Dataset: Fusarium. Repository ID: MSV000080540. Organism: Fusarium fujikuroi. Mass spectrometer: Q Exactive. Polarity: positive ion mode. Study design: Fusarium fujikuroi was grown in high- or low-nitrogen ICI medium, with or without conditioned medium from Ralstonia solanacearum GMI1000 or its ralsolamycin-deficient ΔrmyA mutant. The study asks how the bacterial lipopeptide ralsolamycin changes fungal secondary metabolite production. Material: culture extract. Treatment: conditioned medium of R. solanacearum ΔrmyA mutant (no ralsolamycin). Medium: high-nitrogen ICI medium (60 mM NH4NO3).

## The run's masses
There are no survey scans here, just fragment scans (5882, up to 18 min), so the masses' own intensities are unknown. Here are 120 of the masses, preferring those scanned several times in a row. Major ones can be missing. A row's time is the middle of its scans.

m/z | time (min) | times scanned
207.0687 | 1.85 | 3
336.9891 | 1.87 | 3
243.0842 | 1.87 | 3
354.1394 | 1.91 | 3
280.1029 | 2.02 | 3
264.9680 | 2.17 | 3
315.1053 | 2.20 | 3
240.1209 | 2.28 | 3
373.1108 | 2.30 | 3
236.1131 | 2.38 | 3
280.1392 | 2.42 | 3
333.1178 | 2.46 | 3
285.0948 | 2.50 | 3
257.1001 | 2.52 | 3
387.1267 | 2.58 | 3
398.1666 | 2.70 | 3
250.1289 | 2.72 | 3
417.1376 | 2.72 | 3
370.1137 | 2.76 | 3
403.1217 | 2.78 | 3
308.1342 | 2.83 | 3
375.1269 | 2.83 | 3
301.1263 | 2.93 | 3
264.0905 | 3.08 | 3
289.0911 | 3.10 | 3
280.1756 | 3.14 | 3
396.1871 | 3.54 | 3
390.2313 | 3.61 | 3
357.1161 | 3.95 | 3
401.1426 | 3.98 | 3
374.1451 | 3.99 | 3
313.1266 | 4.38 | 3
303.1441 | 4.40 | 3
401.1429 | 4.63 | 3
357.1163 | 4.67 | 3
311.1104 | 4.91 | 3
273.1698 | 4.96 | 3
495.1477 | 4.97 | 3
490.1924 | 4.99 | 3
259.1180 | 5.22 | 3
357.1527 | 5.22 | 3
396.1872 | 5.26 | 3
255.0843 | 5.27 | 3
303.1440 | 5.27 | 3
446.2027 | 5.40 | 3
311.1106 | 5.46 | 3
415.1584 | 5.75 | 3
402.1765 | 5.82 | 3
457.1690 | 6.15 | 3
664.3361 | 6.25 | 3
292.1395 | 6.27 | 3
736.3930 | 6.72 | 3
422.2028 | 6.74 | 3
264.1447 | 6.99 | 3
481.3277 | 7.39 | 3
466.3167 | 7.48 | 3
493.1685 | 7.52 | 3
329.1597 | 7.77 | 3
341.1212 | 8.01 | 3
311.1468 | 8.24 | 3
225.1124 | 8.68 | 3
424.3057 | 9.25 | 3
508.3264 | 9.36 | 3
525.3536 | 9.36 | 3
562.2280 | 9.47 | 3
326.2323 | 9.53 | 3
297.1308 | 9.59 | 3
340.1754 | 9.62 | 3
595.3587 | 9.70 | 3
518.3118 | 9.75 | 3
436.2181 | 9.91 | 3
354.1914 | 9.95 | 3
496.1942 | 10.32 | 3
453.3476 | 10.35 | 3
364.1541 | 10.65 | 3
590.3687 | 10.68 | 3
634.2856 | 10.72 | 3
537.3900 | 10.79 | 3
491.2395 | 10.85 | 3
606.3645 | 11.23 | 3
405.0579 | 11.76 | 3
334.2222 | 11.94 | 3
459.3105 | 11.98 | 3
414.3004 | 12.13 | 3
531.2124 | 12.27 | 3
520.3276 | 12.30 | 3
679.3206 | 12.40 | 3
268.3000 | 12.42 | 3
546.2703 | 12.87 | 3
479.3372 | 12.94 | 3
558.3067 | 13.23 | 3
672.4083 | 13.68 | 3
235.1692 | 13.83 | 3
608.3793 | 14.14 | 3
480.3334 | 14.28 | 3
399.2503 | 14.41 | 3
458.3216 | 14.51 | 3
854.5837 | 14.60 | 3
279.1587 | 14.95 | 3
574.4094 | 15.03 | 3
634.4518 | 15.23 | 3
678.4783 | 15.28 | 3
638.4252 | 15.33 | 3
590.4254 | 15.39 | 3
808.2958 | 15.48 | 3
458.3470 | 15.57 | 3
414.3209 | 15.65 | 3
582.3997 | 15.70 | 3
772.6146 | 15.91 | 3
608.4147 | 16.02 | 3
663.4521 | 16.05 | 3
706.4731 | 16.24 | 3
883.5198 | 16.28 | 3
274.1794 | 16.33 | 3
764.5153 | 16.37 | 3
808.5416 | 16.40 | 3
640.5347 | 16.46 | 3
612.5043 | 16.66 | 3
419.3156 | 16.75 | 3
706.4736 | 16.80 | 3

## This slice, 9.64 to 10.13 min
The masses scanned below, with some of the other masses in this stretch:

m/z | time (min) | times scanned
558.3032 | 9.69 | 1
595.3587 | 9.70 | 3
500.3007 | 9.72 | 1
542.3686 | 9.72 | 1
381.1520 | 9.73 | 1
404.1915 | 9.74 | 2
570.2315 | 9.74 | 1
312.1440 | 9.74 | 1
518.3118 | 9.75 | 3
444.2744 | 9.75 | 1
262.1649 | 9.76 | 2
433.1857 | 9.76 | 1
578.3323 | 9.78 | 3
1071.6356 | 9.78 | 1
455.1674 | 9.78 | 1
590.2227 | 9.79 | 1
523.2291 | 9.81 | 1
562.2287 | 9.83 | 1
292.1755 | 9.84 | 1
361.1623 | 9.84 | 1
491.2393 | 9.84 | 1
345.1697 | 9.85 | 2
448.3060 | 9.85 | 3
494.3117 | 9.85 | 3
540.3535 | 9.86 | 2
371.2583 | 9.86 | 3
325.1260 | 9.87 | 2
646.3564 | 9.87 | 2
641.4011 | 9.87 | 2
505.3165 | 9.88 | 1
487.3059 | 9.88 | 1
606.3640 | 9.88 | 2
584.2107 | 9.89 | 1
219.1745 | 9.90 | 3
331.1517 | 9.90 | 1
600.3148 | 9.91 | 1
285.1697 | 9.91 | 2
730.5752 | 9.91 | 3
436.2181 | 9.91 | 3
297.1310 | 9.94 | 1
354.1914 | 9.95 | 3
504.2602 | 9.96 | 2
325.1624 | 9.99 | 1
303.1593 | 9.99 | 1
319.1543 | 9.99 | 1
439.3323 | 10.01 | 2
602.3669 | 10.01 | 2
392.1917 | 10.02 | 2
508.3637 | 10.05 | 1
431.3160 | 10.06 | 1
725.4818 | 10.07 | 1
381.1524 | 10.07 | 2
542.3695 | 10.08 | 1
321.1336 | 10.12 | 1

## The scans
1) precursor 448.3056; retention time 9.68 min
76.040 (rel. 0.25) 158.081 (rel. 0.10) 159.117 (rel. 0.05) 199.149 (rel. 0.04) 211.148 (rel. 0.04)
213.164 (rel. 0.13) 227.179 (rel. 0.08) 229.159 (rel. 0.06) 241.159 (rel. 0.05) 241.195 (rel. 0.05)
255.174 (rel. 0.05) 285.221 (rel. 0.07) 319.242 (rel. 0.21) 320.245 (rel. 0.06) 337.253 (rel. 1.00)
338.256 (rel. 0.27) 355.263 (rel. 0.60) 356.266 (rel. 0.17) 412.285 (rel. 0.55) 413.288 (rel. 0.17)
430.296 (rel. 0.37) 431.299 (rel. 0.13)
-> Ion formula C26H42NO5+; adduct and structure open. Estimated probability 1.00. Likely class: Steroids and steroid derivatives.
Annotated peaks: 76.040 C2H6NO2+; 158.081 C7H12NO3+; 159.117 C12H15+; 199.149 C15H19+; 211.148 C16H19+; 213.164 C16H21+; 227.179 C17H23+; 229.159 C16H21O+; 241.159 C17H21O+; 241.195 C18H25+; 255.174 C18H23O+; 285.221 C20H29O+; 319.242 C24H31+; 337.253 C24H33O+; 355.263 C24H35O2+ (loss of C2H7NO3); 412.285 C26H38NO3+ (loss of 2 H2O); 430.296 C26H40NO4+ (loss of H2O)

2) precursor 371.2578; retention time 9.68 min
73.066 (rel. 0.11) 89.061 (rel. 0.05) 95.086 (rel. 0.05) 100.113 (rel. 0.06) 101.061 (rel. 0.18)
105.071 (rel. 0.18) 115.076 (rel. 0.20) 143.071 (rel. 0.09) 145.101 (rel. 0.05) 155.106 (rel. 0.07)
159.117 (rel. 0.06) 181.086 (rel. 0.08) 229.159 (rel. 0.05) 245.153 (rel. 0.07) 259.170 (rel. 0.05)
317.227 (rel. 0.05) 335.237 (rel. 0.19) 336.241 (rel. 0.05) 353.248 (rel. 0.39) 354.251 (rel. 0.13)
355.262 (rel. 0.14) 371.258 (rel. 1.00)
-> Ion formula C24H35O3+; adduct and structure open. Estimated probability 1.00. Likely class: Steroids and steroid derivatives.
Annotated peaks: 73.066 C4H9O+; 95.086 C7H11+; 101.061 C5H9O2+; 105.071 C8H9+; 115.076 C6H11O2+; 145.101 C11H13+; 155.106 C9H15O2+; 159.117 C12H15+; 181.086 C10H13O3+; 229.159 C16H21O+; 245.153 C16H21O2+; 259.170 C17H23O2+; 317.227 C24H29+ (loss of 3 H2O); 335.237 C24H31O+ (loss of 2 H2O); 353.248 C24H33O2+ (loss of H2O); 371.258 C24H35O3+ precursor

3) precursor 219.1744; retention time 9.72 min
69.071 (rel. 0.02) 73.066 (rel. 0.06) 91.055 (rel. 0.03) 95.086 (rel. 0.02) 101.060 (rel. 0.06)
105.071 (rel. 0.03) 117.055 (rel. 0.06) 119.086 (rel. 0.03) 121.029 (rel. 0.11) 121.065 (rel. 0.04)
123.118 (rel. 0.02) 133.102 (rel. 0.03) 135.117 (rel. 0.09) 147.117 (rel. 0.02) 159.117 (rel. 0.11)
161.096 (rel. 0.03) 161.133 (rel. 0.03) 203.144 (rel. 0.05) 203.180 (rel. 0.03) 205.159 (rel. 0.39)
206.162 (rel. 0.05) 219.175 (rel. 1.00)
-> Ion formula C15H23O+; adduct and structure open. Estimated probability 1.00.
Annotated peaks: 69.071 C5H9+; 73.066 C4H9O+; 91.055 C7H7+; 95.086 C7H11+; 105.071 C8H9+; 119.086 C9H11+; 121.065 C8H9O+ (loss of C7H14); 123.118 C9H15+ (loss of C6H8O); 133.102 C10H13+ (loss of C5H10O); 135.117 C10H15+ (loss of C5H8O); 147.117 C11H15+ (loss of C4H8O); 159.117 C12H15+ (loss of C3H8O); 161.096 C11H13O+ (loss of C4H10); 161.133 C12H17+ (loss of C3H6O); 203.144 C14H19O+ (loss of CH4); 205.159 C14H21O+ (loss of CH2); 219.175 C15H23O+ precursor
Ranked candidates for C15H24O2 [M+H-H2O]+: 2,6-di-tert-butyl-4-methoxyphenol, COc1cc(C(C)(C)C)c(O)c(C(C)(C)C)c1: 12%; 3,5-Di-tert-butyl-4-hydroxybenzyl alcohol, CC(C)(C)c1cc(CO)cc(C(C)(C)C)c1O: 10%; none of these: 78%

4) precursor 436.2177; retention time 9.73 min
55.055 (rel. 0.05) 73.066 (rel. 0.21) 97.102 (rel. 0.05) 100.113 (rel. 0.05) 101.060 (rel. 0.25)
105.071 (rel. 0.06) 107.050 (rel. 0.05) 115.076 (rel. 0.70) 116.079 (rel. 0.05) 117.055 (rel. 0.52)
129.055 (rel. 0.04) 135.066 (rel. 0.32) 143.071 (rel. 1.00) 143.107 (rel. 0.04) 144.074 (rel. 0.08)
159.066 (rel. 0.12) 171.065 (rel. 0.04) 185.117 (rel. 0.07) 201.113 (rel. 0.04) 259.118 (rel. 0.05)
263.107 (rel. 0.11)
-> Likely formula C19H30O10 ([M+NH4]+, ion C19H34NO10+). Estimated probability 0.93.
Annotated peaks: 55.055 C4H7+; 73.066 C4H9O+; 97.102 C7H13+; 101.060 C5H9O2+; 105.071 C8H9+; 107.050 C7H7O+; 115.076 C6H11O2+; 117.055 C5H9O3+; 129.055 C6H9O3+; 135.066 C5H11O4+; 143.107 C8H15O2+; 159.066 C7H11O4+; 171.065 C8H11O4+; 185.117 C10H17O3+; 201.113 C10H17O4+; 259.118 C12H19O6+

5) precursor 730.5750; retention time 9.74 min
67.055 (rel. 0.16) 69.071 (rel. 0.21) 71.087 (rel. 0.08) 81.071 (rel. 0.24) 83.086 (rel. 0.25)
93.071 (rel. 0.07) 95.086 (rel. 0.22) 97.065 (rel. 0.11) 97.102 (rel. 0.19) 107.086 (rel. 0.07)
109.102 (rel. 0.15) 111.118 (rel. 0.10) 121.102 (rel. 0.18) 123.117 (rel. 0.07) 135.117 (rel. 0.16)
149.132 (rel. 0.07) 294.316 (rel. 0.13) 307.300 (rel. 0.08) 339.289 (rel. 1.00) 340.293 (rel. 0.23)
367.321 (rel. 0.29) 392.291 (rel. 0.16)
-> Ion formula C41H81NO7P+; adduct and structure open. Estimated probability 1.00. Likely class: Glycerophospholipids.
Annotated peaks: 67.055 C5H7+; 69.071 C5H9+; 71.087 C5H11+; 81.071 C6H9+; 83.086 C6H11+; 93.071 C7H9+; 95.086 C7H11+; 97.065 C6H9O+; 97.102 C7H13+; 107.086 C8H11+; 109.102 C8H13+; 111.118 C8H15+; 121.102 C9H13+; 123.117 C9H15+; 135.117 C10H15+; 149.132 C11H17+; 294.316 C20H40N+; 307.300 C21H39O+; 339.289 C21H39O3+; 367.321 C23H43O3+; 392.291 C20H43NO4P+

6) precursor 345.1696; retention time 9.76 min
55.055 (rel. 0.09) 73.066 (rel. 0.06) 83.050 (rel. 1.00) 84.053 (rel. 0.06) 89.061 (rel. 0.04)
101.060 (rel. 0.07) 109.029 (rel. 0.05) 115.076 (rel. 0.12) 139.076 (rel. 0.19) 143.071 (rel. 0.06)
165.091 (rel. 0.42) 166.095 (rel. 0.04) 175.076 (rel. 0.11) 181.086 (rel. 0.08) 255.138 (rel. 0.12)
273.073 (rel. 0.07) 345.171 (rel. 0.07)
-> Ion formula C20H25O5+; adduct and structure open. Estimated probability 1.00.
Annotated peaks: 55.055 C4H7+; 73.066 C4H9O+; 83.050 C5H7O+; 101.060 C5H9O2+; 109.029 C6H5O2+; 115.076 C6H11O2+; 139.076 C8H11O2+; 165.091 C10H13O2+; 175.076 C11H11O2+; 181.086 C10H13O3+; 255.138 C17H19O2+ (loss of C3H6O3); 345.171 C20H25O5+ precursor

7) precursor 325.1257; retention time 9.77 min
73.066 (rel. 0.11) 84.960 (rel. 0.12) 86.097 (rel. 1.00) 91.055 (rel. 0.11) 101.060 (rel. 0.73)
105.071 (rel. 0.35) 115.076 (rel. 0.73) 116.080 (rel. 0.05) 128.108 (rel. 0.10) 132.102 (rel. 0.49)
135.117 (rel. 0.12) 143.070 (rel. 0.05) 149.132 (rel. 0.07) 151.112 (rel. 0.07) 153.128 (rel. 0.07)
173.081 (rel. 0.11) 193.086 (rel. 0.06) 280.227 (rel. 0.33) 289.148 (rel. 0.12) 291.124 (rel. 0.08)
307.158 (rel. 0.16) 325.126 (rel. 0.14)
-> Fragments with one fitting formula: 135.117 C10H15+, 105.071 C8H9+, 101.060 C5H9O2+, 91.055 C7H7+, 86.097 C5H12N+, 73.066 C4H9O+. Commonly read as 86.097 (leucine or isoleucine immonium), though other structures fit.

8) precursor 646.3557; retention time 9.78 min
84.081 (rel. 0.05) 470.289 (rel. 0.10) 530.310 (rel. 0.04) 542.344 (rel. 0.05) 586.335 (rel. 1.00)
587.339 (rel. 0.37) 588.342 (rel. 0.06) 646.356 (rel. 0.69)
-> Likely formula C33H53NO10 ([M+Na]+, ion C33H53NNaO10+). Estimated probability 0.77.
Annotated peaks: 84.081 C5H10N+; 470.289 C26H41NNaO5+; 586.335 C31H49NNaO8+ (loss of C2H4O2); 646.356 C33H53NNaO10+ precursor

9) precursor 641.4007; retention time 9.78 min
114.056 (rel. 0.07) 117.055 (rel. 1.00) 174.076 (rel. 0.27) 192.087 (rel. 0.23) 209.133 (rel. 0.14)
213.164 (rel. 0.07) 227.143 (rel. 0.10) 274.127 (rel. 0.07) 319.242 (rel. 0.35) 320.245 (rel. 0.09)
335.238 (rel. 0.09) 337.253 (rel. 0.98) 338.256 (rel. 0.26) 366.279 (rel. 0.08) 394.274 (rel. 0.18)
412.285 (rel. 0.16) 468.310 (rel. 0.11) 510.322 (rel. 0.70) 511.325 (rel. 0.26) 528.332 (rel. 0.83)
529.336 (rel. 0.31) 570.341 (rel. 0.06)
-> Elutes with scan 8, and together they fit one molecule, C33H53NO10, as [M+Na]+ there and [M+NH4]+ here. That would make the ion C33H57N2O10+.
Annotated peaks: 114.056 C5H8NO2+; 117.055 C5H9O3+; 174.076 C7H12NO4+; 192.087 C7H14NO5+; 209.133 C16H17+; 213.164 C16H21+; 227.143 C16H19O+; 319.242 C24H31+; 335.238 C24H31O+; 337.253 C24H33O+; 394.274 C23H38O5+•; 412.285 C23H40O6+•; 468.310 C26H44O7+•; 510.322 C31H44NO5+

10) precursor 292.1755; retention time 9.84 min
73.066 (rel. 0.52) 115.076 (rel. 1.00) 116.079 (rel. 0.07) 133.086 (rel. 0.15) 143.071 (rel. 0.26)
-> Likely formula C13H22O6 ([M+NH4]+, ion C13H26NO6+). Estimated probability 0.98. Likely class: Carboxylic acids and derivatives.
Annotated peaks: 73.066 C4H9O+; 115.076 C6H11O2+; 133.086 C6H13O3+

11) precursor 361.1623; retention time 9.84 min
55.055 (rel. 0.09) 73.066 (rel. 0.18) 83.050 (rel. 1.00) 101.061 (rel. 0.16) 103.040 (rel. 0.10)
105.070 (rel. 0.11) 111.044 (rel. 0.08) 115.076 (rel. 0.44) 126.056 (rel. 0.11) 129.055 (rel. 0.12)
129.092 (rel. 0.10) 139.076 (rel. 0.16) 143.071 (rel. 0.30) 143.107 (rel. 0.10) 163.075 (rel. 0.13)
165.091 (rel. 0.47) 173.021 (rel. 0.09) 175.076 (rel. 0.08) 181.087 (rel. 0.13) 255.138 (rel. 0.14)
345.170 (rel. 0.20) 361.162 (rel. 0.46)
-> Fragments with one fitting formula: 105.070 C8H9+, 103.040 C4H7O3+, 101.061 C5H9O2+, 83.050 C5H7O+, 73.066 C4H9O+, 55.055 C4H7+.

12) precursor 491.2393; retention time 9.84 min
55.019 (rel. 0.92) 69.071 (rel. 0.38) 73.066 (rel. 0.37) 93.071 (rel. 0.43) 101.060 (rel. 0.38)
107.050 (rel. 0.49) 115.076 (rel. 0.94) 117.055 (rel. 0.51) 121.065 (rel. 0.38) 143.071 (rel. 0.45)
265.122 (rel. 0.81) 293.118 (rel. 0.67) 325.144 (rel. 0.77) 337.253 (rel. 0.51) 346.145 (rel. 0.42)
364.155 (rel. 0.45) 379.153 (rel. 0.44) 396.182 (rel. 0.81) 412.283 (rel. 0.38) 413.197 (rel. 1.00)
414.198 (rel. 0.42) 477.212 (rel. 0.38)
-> Best ion formula, uncertain: C25H35N2O8+. This ion alone may not settle the call. Estimated probability 0.63.
Annotated peaks: 55.019 C3H3O+; 69.071 C5H9+; 73.066 C4H9O+; 93.071 C7H9+; 101.060 C5H9O2+; 107.050 C7H7O+; 115.076 C6H11O2+; 117.055 C5H9O3+; 121.065 C8H9O+; 265.122 C18H17O2+; 325.144 C20H21O4+; 337.253 C24H33O+; 346.145 C22H20NO3+; 364.155 C22H22NO4+; 379.153 C18H23N2O7+; 396.182 C23H26NO5+; 413.197 C24H29O6+ (loss of CH6N2O2)

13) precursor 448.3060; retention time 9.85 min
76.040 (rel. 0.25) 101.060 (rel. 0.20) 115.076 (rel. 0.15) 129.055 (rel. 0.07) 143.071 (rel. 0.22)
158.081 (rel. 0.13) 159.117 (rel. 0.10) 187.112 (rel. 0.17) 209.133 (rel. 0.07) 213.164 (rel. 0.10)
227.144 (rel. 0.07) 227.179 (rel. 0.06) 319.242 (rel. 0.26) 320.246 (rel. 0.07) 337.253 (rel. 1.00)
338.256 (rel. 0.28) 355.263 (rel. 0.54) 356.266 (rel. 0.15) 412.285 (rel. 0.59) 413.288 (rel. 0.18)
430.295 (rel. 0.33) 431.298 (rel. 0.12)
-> Likely formula C26H41NO5 ([M+H]+, ion C26H42NO5+). Estimated probability 0.80. Likely class: Steroids and steroid derivatives.
Annotated peaks: 76.040 C2H6NO2+; 101.060 C5H9O2+; 115.076 C6H11O2+; 129.055 C6H9O3+; 158.081 C7H12NO3+; 159.117 C12H15+; 187.112 C13H15O+; 209.133 C16H17+; 213.164 C16H21+; 227.144 C16H19O+; 227.179 C17H23+; 319.242 C24H31+; 337.253 C24H33O+; 355.263 C24H35O2+ (loss of C2H7NO3); 412.285 C26H38NO3+ (loss of 2 H2O); 430.295 C26H40NO4+ (loss of H2O)
Ranked candidates for C26H41NO5 [M+H]+: CC(CCC(=O)NCC(=O)O)C1CCC2C3CCC4CC(=O)CCC4(C)C3CC(O)C12C (in silico): 10%; none of these: 90%

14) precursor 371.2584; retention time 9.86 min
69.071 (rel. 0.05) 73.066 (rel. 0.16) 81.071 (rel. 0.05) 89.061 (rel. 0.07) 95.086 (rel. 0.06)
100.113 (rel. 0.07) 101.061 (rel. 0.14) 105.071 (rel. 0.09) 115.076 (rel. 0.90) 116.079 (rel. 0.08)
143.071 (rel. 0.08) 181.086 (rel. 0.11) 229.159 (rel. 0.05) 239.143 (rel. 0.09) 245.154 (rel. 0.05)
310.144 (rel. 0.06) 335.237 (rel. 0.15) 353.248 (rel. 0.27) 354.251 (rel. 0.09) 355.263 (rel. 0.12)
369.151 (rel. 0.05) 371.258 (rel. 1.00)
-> Ion formula C24H35O3+; adduct and structure open. Estimated probability 0.99.
Annotated peaks: 69.071 C5H9+; 73.066 C4H9O+; 81.071 C6H9+; 95.086 C7H11+; 101.061 C5H9O2+; 105.071 C8H9+; 115.076 C6H11O2+; 181.086 C10H13O3+; 229.159 C16H21O+; 239.143 C17H19O+; 245.154 C16H21O2+; 335.237 C24H31O+ (loss of 2 H2O); 353.248 C24H33O2+ (loss of H2O); 371.258 C24H35O3+ precursor

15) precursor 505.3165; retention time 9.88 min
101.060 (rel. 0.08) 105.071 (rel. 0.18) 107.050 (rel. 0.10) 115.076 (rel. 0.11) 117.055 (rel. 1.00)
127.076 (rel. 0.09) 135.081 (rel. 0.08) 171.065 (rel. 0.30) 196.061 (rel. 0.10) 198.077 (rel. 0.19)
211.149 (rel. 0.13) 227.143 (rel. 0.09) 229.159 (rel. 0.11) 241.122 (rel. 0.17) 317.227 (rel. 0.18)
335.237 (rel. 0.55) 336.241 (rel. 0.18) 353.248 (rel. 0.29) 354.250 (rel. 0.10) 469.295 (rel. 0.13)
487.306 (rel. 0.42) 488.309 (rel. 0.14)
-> Best ion formula, uncertain: C29H45O7+. This ion alone may not settle the call. Estimated probability 0.65.
Annotated peaks: 101.060 C5H9O2+; 105.071 C8H9+; 107.050 C7H7O+; 115.076 C6H11O2+; 117.055 C5H9O3+; 127.076 C7H11O2+; 135.081 C9H11O+; 171.065 C8H11O4+; 211.149 C16H19+; 227.143 C16H19O+; 229.159 C16H21O+; 241.122 C16H17O2+; 353.248 C24H33O2+; 469.295 C29H41O5+ (loss of 2 H2O); 487.306 C29H43O6+ (loss of H2O)

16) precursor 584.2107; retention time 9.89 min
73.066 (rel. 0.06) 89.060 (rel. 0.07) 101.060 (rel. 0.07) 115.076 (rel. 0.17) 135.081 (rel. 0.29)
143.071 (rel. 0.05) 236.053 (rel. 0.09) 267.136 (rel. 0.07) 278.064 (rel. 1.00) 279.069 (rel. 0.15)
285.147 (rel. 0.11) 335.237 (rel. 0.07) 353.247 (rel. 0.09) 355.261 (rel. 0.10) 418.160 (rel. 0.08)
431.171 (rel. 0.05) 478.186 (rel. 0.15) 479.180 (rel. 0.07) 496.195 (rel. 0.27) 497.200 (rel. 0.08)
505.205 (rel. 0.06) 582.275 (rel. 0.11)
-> Fragments with one fitting formula: 89.060 C4H9O2+, 73.066 C4H9O+.

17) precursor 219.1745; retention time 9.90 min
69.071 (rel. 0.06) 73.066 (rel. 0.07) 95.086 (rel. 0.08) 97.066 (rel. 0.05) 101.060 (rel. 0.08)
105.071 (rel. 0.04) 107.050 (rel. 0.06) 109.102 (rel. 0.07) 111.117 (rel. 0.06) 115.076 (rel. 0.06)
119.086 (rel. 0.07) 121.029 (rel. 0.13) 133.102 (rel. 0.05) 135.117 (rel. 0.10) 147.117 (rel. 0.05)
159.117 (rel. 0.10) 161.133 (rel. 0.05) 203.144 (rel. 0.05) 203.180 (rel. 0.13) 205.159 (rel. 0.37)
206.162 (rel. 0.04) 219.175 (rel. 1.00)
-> Ion formula C15H23O+; adduct and structure open. Estimated probability 1.00.
Annotated peaks: 69.071 C5H9+; 73.066 C4H9O+; 95.086 C7H11+; 97.066 C6H9O+; 105.071 C8H9+; 107.050 C7H7O+; 109.102 C8H13+; 111.117 C8H15+; 119.086 C9H11+; 133.102 C10H13+ (loss of C5H10O); 135.117 C10H15+ (loss of C5H8O); 147.117 C11H15+ (loss of C4H8O); 159.117 C12H15+ (loss of C3H8O); 161.133 C12H17+ (loss of C3H6O); 203.144 C14H19O+ (loss of CH4); 205.159 C14H21O+ (loss of CH2); 219.175 C15H23O+ precursor
Ranked candidates for C15H24O2 [M+H-H2O]+: 2,6-di-tert-butyl-4-methoxyphenol, COc1cc(C(C)(C)C)c(O)c(C(C)(C)C)c1: 12%; 3,5-Di-tert-butyl-4-hydroxybenzyl alcohol, CC(C)(C)c1cc(CO)cc(C(C)(C)C)c1O: 10%; none of these: 78%

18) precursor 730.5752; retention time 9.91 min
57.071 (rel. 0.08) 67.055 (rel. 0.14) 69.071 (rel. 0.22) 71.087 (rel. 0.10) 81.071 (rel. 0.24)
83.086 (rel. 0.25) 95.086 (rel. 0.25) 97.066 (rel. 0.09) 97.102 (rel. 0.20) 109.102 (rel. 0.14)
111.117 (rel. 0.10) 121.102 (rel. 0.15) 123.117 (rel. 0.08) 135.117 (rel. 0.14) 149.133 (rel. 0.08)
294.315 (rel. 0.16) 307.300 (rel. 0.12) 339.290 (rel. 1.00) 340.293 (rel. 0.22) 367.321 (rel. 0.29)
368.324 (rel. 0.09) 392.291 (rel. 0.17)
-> Ion formula C41H81NO7P+; adduct and structure open. Estimated probability 1.00. Likely class: Glycerophospholipids.
Annotated peaks: 57.071 C4H9+; 67.055 C5H7+; 69.071 C5H9+; 71.087 C5H11+; 81.071 C6H9+; 83.086 C6H11+; 95.086 C7H11+; 97.066 C6H9O+; 97.102 C7H13+; 109.102 C8H13+; 111.117 C8H15+; 121.102 C9H13+; 123.117 C9H15+; 135.117 C10H15+; 149.133 C11H17+; 294.315 C20H40N+; 307.300 C21H39O+; 339.290 C21H39O3+; 367.321 C23H43O3+; 392.291 C20H43NO4P+

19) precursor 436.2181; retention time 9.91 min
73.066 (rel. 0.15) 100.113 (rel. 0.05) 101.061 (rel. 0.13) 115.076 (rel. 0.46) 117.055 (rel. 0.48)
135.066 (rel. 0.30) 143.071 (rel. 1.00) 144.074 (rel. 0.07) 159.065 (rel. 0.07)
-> Likely formula C19H30O10 ([M+NH4]+, ion C19H34NO10+). Estimated probability 0.94.
Annotated peaks: 73.066 C4H9O+; 101.061 C5H9O2+; 115.076 C6H11O2+; 117.055 C5H9O3+; 135.066 C5H11O4+; 159.065 C7H11O4+

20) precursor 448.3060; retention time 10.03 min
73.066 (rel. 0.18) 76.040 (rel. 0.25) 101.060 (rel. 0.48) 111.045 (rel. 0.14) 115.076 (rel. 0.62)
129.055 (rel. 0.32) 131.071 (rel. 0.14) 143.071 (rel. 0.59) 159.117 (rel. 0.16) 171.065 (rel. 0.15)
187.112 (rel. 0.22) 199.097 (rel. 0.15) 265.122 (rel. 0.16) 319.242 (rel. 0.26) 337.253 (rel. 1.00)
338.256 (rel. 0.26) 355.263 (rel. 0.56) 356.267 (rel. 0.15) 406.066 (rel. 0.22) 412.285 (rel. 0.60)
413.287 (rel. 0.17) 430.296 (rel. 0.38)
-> Ion formula C26H42NO5+; adduct and structure open. Estimated probability 1.00. Likely class: Steroids and steroid derivatives.
Annotated peaks: 73.066 C4H9O+; 76.040 C2H6NO2+; 101.060 C5H9O2+; 111.045 C6H7O2+; 115.076 C6H11O2+; 129.055 C6H9O3+; 131.071 C6H11O3+; 159.117 C12H15+; 171.065 C8H11O4+; 187.112 C13H15O+; 199.097 C10H15O4+; 319.242 C24H31+; 337.253 C24H33O+; 355.263 C24H35O2+ (loss of C2H7NO3); 412.285 C26H38NO3+ (loss of 2 H2O); 430.296 C26H40NO4+ (loss of H2O)

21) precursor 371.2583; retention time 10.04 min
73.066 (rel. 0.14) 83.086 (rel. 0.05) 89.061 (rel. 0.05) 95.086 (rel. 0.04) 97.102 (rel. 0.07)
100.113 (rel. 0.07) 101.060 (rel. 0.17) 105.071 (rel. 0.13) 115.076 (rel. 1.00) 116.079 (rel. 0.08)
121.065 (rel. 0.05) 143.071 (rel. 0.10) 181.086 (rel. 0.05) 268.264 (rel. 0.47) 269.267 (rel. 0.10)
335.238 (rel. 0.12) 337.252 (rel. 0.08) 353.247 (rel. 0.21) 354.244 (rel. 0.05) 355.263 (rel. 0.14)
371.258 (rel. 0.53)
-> Ion formula C24H35O3+; adduct and structure open. Estimated probability 0.99.
Annotated peaks: 73.066 C4H9O+; 83.086 C6H11+; 95.086 C7H11+; 97.102 C7H13+; 101.060 C5H9O2+; 105.071 C8H9+; 115.076 C6H11O2+; 121.065 C8H9O+; 181.086 C10H13O3+; 335.238 C24H31O+ (loss of 2 H2O); 353.247 C24H33O2+ (loss of H2O); 371.258 C24H35O3+ precursor

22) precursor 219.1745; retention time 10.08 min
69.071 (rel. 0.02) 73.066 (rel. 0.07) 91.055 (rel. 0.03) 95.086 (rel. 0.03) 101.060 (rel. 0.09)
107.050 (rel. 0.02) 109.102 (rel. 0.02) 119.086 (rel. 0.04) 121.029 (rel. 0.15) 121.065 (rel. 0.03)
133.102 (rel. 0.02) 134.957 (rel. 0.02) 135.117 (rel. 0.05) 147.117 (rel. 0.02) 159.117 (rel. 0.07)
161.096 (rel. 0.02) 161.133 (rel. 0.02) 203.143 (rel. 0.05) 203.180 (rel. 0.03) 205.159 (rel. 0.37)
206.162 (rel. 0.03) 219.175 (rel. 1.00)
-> Ion formula C15H23O+; adduct and structure open. Estimated probability 1.00.
Annotated peaks: 69.071 C5H9+; 73.066 C4H9O+; 91.055 C7H7+; 95.086 C7H11+; 107.050 C7H7O+; 109.102 C8H13+; 119.086 C9H11+; 121.065 C8H9O+ (loss of C7H14); 133.102 C10H13+ (loss of C5H10O); 135.117 C10H15+ (loss of C5H8O); 147.117 C11H15+ (loss of C4H8O); 159.117 C12H15+ (loss of C3H8O); 161.096 C11H13O+ (loss of C4H10); 161.133 C12H17+ (loss of C3H6O); 203.143 C14H19O+ (loss of CH4); 205.159 C14H21O+ (loss of CH2); 219.175 C15H23O+ precursor
Ranked candidates for C15H24O2 [M+H-H2O]+: 2,6-di-tert-butyl-4-methoxyphenol, COc1cc(C(C)(C)C)c(O)c(C(C)(C)C)c1: 12%; 3,5-Di-tert-butyl-4-hydroxybenzyl alcohol, CC(C)(C)c1cc(CO)cc(C(C)(C)C)c1O: 10%; none of these: 78%

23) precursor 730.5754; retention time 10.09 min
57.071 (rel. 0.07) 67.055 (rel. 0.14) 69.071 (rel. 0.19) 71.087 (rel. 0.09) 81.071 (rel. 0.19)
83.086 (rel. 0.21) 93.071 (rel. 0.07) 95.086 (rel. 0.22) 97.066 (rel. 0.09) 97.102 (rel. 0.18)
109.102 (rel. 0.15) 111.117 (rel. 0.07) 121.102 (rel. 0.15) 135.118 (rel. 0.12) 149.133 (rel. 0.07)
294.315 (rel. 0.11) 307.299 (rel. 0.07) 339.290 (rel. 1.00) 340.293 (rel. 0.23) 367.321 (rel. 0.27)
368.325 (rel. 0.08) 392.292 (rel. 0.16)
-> Ion formula C41H81NO7P+; adduct and structure open. Estimated probability 1.00. Likely class: Glycerophospholipids.
Annotated peaks: 57.071 C4H9+; 67.055 C5H7+; 69.071 C5H9+; 71.087 C5H11+; 81.071 C6H9+; 83.086 C6H11+; 93.071 C7H9+; 95.086 C7H11+; 97.066 C6H9O+; 97.102 C7H13+; 109.102 C8H13+; 111.117 C8H15+; 121.102 C9H13+; 135.118 C10H15+; 149.133 C11H17+; 294.315 C20H40N+; 307.299 C21H39O+; 339.290 C21H39O3+; 367.321 C23H43O3+; 392.292 C20H43NO4P+

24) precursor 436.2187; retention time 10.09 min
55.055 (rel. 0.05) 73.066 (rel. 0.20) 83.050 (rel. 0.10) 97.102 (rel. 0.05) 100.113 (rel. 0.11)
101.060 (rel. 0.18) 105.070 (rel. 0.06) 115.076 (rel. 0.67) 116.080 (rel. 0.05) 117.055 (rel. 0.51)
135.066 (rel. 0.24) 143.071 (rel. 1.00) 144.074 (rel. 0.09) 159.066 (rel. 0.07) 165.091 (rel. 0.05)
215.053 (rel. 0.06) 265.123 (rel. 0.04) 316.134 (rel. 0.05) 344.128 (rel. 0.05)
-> Likely formula C19H30O10 ([M+NH4]+, ion C19H34NO10+). Estimated probability 0.92.
Annotated peaks: 55.055 C4H7+; 73.066 C4H9O+; 83.050 C5H7O+; 97.102 C7H13+; 101.060 C5H9O2+; 105.070 C8H9+; 115.076 C6H11O2+; 117.055 C5H9O3+; 135.066 C5H11O4+; 159.066 C7H11O4+; 165.091 C10H13O2+

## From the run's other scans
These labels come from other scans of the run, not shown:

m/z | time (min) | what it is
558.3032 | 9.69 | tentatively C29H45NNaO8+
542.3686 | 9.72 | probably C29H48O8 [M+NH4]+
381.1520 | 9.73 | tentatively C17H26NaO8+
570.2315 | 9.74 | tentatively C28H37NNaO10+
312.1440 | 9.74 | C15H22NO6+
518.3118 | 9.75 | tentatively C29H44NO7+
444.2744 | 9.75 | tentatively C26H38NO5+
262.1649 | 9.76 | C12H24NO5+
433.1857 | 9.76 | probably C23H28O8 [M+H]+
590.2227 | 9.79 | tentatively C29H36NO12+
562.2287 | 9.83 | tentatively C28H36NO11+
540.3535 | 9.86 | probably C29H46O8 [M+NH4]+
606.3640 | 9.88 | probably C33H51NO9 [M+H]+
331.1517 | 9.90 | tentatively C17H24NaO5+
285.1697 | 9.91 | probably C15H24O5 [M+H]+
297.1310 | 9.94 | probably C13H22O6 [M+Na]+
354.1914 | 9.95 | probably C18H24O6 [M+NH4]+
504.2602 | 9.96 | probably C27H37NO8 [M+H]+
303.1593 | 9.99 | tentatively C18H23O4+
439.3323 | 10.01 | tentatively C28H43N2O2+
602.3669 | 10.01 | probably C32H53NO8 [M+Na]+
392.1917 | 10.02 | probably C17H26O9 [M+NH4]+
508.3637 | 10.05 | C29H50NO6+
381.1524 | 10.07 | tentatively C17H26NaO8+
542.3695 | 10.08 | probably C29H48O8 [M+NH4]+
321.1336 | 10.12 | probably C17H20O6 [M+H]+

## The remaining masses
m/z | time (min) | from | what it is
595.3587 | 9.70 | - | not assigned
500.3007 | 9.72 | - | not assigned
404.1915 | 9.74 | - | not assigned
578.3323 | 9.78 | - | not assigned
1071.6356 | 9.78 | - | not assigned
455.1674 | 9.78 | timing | probably [M+Na]+ of the molecule that gives 433.1857 (C23H28O8)
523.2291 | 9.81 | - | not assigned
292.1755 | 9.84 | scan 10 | probably C13H22O6 [M+NH4]+
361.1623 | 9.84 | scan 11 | not assigned
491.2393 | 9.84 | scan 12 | tentatively C25H35N2O8+
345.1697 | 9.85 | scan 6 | C20H25O5+
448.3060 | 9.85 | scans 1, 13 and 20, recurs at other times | probably C26H41NO5 [M+H]+ (perhaps background, or a peak's tail)
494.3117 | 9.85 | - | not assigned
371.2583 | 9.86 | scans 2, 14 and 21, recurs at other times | C24H35O3+ (perhaps background, or a peak's tail)
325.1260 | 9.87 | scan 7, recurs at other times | not assigned (perhaps background, or a peak's tail)
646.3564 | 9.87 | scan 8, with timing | probably [M+Na]+ of the molecule that gives 641.4011 (C33H53NO10)
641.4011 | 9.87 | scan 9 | probably C33H53NO10 [M+NH4]+
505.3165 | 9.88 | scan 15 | tentatively C29H45O7+
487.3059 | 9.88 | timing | probably [M+H-2H2O]+ of the molecule that gives 540.3535 (C29H46O8)
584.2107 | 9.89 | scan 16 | not assigned
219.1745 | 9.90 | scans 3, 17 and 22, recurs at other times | C15H23O+ (perhaps background, or a peak's tail)
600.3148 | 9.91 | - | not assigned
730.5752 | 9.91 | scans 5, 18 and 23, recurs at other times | C41H81NO7P+ (perhaps background, or a peak's tail)
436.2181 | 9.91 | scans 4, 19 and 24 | probably C19H30O10 [M+NH4]+
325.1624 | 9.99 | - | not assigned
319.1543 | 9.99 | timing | probably [M+H-H2O]+ of the molecule that gives 354.1914 (C18H24O6)
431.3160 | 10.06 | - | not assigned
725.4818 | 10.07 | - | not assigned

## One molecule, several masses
- At 9.76 min, 2 masses probably come from one molecule, C23H28O8: 433.1857 [M+H]+ and 455.1674 [M+Na]+.
- At 9.86 min, 2 masses probably come from one molecule, C29H46O8: 540.3535 [M+NH4]+ and 487.3059 [M+H-2H2O]+.
- At 9.87 min, 2 masses probably come from one molecule, C33H53NO10: 641.4011 [M+NH4]+ and 646.3564 [M+Na]+.
- At 9.95 min, 2 masses probably come from one molecule, C18H24O6: 354.1914 [M+NH4]+ and 319.1543 [M+H-H2O]+.